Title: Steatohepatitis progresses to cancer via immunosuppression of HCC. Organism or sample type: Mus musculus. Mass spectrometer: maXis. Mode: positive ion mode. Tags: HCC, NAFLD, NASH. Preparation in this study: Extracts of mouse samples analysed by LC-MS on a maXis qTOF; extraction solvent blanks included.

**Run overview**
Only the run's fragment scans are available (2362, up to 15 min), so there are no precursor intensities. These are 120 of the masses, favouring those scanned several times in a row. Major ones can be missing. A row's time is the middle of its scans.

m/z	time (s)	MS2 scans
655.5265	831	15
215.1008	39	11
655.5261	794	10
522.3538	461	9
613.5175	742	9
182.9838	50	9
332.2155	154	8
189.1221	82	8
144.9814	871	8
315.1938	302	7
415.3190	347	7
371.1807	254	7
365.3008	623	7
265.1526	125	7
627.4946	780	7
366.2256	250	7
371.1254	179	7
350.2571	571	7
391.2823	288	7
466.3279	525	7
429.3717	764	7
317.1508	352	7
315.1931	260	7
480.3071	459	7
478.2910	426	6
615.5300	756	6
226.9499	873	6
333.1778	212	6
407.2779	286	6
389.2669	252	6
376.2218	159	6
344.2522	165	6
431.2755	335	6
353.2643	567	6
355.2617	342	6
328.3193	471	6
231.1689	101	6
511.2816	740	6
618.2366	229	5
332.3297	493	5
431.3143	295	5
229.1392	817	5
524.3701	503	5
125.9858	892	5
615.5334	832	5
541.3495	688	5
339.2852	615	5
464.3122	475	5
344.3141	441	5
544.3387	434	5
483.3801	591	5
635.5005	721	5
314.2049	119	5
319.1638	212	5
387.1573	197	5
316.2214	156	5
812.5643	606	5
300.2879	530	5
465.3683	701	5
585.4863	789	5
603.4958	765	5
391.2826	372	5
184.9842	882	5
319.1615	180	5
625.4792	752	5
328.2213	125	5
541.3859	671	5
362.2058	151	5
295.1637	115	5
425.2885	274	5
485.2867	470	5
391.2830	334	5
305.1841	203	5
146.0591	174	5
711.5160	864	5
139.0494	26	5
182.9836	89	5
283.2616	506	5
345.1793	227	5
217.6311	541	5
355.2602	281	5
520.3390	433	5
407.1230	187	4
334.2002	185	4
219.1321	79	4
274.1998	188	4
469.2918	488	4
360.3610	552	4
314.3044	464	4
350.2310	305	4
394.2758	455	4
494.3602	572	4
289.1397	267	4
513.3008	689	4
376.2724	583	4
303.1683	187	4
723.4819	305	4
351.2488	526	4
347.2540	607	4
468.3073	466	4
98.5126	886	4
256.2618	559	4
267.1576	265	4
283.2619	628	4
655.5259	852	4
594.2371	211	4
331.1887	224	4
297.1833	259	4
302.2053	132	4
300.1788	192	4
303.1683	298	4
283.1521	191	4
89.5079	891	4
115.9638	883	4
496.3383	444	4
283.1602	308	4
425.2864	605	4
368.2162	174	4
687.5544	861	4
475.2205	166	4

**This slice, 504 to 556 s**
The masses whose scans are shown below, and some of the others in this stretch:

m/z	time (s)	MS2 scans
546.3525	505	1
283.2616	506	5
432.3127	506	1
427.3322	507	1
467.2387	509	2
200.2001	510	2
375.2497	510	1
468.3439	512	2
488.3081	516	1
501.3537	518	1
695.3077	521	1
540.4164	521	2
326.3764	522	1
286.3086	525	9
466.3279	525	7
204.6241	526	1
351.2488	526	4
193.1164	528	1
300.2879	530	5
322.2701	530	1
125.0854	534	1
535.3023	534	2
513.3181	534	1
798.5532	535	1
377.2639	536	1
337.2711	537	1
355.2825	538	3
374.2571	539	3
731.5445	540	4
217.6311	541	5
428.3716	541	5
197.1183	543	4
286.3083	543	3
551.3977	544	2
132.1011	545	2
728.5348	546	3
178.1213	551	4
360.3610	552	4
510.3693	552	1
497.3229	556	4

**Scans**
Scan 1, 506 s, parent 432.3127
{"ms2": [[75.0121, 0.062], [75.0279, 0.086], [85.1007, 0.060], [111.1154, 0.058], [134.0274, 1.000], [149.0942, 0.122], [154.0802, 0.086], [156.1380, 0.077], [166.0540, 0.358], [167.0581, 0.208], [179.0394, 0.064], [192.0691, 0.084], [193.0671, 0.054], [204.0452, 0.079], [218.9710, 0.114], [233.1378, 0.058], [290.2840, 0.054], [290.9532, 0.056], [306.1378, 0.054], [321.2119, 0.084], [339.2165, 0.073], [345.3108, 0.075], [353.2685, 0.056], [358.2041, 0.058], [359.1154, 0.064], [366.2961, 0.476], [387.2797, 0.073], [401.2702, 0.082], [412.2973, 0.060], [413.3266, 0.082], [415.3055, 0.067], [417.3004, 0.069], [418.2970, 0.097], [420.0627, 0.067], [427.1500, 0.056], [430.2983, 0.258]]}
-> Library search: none. No confident formula. Fragments with one fitting formula: 111.1154 C8H15+, 85.1007 C6H13+.

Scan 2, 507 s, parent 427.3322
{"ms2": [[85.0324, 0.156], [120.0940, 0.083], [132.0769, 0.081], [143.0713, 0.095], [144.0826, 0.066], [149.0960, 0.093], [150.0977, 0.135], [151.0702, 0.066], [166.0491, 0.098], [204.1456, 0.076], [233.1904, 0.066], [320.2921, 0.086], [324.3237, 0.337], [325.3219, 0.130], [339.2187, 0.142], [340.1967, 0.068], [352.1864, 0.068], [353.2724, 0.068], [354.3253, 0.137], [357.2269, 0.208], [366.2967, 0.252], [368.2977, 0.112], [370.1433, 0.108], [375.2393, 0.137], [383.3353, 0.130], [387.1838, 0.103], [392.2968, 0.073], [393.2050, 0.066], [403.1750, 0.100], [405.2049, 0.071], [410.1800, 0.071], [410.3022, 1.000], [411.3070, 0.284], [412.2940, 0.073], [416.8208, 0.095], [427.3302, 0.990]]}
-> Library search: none. Formula candidates: C27H43N2O2+ 0.68; C22H43N4O4+ 0.12. Under C27H43N2O2+: assigned product ions: 410.3022 C27H40NO2+, 392.2968 C27H38NO+, 368.2977 C25H38NO+, 320.2921 C21H38NO+, 233.1904 C16H25O+, 149.0960 C10H13O+. Losses from the precursor: NH3 to 410.3022.

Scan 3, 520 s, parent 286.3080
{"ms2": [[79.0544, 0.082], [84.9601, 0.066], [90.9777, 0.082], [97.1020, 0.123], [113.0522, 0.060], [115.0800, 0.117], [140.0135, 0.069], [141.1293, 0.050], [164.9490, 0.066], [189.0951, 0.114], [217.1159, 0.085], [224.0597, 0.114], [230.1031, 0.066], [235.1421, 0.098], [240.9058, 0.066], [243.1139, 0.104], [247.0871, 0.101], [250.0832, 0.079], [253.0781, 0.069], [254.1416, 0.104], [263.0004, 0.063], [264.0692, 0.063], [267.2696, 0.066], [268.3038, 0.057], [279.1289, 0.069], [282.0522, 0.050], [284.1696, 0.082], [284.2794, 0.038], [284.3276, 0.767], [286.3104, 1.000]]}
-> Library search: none. No confident formula. Fragments with one fitting formula: 79.0544 C6H7+.

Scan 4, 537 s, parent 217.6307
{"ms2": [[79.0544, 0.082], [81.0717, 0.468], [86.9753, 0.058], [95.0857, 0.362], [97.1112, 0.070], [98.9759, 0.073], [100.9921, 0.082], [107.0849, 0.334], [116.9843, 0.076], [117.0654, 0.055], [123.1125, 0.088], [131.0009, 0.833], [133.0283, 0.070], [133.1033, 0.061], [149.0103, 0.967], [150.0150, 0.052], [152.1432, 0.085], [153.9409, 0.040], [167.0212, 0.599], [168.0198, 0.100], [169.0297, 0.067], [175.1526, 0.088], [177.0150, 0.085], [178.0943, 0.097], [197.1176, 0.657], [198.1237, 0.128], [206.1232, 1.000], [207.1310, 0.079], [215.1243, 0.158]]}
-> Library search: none. No confident formula.

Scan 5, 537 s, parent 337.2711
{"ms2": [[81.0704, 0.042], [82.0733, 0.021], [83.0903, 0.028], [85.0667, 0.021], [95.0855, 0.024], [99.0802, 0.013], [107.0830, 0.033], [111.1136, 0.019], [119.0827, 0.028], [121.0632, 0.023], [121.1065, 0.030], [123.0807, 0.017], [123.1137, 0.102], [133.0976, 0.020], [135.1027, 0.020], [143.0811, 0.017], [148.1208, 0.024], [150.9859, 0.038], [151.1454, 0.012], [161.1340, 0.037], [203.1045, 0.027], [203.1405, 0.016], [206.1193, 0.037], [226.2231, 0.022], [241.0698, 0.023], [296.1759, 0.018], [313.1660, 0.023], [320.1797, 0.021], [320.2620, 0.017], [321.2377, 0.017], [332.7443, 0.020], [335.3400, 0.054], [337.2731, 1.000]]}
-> Ion formula C21H37O3+; adduct and structure open. A better scan would help confirm this.

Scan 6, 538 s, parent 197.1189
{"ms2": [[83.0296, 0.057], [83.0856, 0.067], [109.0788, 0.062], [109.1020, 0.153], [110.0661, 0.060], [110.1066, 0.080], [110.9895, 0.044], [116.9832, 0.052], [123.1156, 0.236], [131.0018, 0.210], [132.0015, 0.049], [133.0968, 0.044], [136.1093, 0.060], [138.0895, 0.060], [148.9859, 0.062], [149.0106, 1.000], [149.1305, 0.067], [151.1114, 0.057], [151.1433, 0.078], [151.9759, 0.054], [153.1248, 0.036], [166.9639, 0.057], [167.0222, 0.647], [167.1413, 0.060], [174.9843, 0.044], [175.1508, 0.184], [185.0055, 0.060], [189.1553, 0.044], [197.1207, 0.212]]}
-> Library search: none. No confident formula. Fragments with one fitting formula: 109.1020 C8H13+, 83.0856 C6H11+.

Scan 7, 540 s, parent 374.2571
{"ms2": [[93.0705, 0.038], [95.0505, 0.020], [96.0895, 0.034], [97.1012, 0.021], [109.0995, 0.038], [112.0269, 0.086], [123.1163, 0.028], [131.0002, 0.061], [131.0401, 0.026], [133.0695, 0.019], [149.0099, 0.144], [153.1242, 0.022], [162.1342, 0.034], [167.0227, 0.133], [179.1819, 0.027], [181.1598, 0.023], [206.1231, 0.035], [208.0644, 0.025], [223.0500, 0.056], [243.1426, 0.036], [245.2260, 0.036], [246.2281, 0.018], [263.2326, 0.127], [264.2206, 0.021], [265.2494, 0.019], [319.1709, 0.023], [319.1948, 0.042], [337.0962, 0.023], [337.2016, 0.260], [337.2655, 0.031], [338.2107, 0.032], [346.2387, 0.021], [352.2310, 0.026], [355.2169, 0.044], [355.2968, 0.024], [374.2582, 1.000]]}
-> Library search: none. No confident formula. Fragments with one fitting formula: 97.1012 C7H13+, 95.0505 C6H7O+, 93.0705 C7H9+.

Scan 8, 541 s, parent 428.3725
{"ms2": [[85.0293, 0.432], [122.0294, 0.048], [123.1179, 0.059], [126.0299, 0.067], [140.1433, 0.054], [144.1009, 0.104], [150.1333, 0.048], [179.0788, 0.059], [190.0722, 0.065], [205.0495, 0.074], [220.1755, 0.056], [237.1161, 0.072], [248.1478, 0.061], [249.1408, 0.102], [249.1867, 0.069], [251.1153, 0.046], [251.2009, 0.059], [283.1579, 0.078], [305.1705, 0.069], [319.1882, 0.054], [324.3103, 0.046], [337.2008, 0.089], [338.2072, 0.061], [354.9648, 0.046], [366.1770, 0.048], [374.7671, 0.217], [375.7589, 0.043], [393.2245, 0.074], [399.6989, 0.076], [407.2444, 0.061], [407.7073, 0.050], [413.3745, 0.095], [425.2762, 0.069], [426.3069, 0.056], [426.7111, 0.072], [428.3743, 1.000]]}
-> Tentative composition C25H50NO4+.

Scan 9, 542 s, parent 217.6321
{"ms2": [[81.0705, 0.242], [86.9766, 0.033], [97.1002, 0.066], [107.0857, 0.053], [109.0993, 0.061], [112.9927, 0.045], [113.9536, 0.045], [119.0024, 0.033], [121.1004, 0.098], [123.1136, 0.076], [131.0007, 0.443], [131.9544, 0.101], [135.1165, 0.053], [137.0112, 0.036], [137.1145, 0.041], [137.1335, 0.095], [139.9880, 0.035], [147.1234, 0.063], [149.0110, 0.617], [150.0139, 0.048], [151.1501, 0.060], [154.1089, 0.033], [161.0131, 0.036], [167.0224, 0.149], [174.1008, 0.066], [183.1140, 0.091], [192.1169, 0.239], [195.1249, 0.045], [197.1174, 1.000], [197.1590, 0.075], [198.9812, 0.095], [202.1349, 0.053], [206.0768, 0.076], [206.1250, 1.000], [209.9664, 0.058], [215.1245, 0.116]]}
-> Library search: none. No confident formula.

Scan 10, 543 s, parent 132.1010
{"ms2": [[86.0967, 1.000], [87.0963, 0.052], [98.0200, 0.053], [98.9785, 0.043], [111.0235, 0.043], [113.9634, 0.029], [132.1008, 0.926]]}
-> [M+H]+ of C6H13NO2; a weak lead is Leucine, CC(C)CC(N)C(=O)O or something close to it. A better scan would help confirm this. (p = 0.57).
Annotated peaks: 86.0967: C5H12N+ loss of CH2O2; 132.1008: C6H14NO2+ precursor

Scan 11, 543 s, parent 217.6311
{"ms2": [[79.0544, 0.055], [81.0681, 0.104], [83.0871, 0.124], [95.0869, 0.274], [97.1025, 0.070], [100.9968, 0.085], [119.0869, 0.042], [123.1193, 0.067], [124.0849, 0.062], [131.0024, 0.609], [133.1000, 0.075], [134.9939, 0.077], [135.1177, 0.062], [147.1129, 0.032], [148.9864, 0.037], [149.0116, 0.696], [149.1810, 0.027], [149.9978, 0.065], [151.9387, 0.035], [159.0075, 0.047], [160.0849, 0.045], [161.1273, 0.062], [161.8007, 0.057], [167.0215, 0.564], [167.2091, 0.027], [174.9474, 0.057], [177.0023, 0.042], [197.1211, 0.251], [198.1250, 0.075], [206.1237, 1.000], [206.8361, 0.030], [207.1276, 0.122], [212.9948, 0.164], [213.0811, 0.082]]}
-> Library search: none. No confident formula.

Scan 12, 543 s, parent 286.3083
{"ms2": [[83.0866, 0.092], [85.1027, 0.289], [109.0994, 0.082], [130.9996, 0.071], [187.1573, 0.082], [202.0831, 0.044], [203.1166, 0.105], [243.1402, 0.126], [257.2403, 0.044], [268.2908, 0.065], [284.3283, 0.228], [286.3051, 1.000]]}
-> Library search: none. No confident formula. Fragments with one fitting formula: 85.1027 C6H13+, 83.0866 C6H11+.

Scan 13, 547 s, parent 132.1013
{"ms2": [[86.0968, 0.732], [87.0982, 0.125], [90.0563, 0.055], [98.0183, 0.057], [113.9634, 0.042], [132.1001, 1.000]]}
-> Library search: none. Formula candidates: C6H14NO2+ 0.44. Losses from the precursor: CH2O2 to 86.0968. Fragments with one fitting formula: 90.0563 C3H8NO2+, 86.0968 C5H12N+. Commonly read as 86.0968 (leucine or isoleucine immonium), though other structures fit.

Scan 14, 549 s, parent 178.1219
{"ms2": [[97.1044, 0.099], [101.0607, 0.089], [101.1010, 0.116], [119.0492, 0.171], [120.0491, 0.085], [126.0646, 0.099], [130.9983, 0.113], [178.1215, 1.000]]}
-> Tentative composition C11H16NO+. A better scan would help confirm this.

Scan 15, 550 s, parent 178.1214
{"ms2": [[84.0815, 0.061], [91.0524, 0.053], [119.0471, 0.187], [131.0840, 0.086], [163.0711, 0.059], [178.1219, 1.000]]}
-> Tentative composition C11H16NO+.

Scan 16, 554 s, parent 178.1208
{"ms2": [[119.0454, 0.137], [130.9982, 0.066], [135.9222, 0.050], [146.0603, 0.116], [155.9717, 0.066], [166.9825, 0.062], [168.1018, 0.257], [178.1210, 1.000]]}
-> Ion formula C11H16NO+; adduct and structure open. A better scan would help confirm this.

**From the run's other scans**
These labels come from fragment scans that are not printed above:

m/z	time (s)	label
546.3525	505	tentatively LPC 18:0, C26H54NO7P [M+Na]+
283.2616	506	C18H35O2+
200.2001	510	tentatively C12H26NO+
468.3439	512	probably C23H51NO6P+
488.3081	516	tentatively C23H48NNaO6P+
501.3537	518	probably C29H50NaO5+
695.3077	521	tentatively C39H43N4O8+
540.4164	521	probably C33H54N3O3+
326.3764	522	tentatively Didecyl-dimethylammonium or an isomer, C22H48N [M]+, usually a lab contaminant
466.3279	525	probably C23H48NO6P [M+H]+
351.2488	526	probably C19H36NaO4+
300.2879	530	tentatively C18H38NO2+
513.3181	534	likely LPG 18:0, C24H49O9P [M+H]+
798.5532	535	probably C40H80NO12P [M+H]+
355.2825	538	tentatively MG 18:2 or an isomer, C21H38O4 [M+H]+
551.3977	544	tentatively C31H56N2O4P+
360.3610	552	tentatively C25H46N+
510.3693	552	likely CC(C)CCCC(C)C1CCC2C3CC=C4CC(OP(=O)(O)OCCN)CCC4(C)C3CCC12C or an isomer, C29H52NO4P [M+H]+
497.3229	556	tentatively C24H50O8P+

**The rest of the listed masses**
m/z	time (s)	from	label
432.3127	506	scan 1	unknown
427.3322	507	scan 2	unknown
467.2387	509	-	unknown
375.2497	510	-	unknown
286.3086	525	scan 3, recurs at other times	unknown (perhaps background, or a peak's tail)
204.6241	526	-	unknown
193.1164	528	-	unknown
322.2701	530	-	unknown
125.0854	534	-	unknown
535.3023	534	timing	probably [M+Na]+ of the molecule that gives 513.3181 (likely LPG 18:0)
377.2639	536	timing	probably [M+Na]+ of the molecule that gives 355.2825 (tentatively MG 18:2 or an isomer)
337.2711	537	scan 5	probably C21H37O3+
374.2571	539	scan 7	unknown
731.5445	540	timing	probably [2M+Na]+ of the molecule that gives 355.2825 (tentatively MG 18:2 or an isomer)
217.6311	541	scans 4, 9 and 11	unknown
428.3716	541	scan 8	tentatively C25H50NO4+
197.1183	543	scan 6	unknown
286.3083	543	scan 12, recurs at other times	unknown (perhaps background, or a peak's tail)
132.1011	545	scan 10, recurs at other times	tentatively Leucine or an isomer, C6H13NO2 [M+H]+ (perhaps background, or a peak's tail)
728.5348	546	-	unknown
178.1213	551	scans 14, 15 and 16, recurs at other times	tentatively C11H16NO+ (perhaps background, or a peak's tail)

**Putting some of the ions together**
- At 534 s, 2 masses probably come from one molecule, likely LPG 18:0 (C24H49O9P): 513.3181 [M+H]+ and 535.3023 [M+Na]+.
- At 538 s, 3 masses probably come from one molecule, tentatively MG 18:2 or an isomer (C21H38O4): 355.2825 [M+H]+, 377.2639 [M+Na]+ and 731.5445 [2M+Na]+.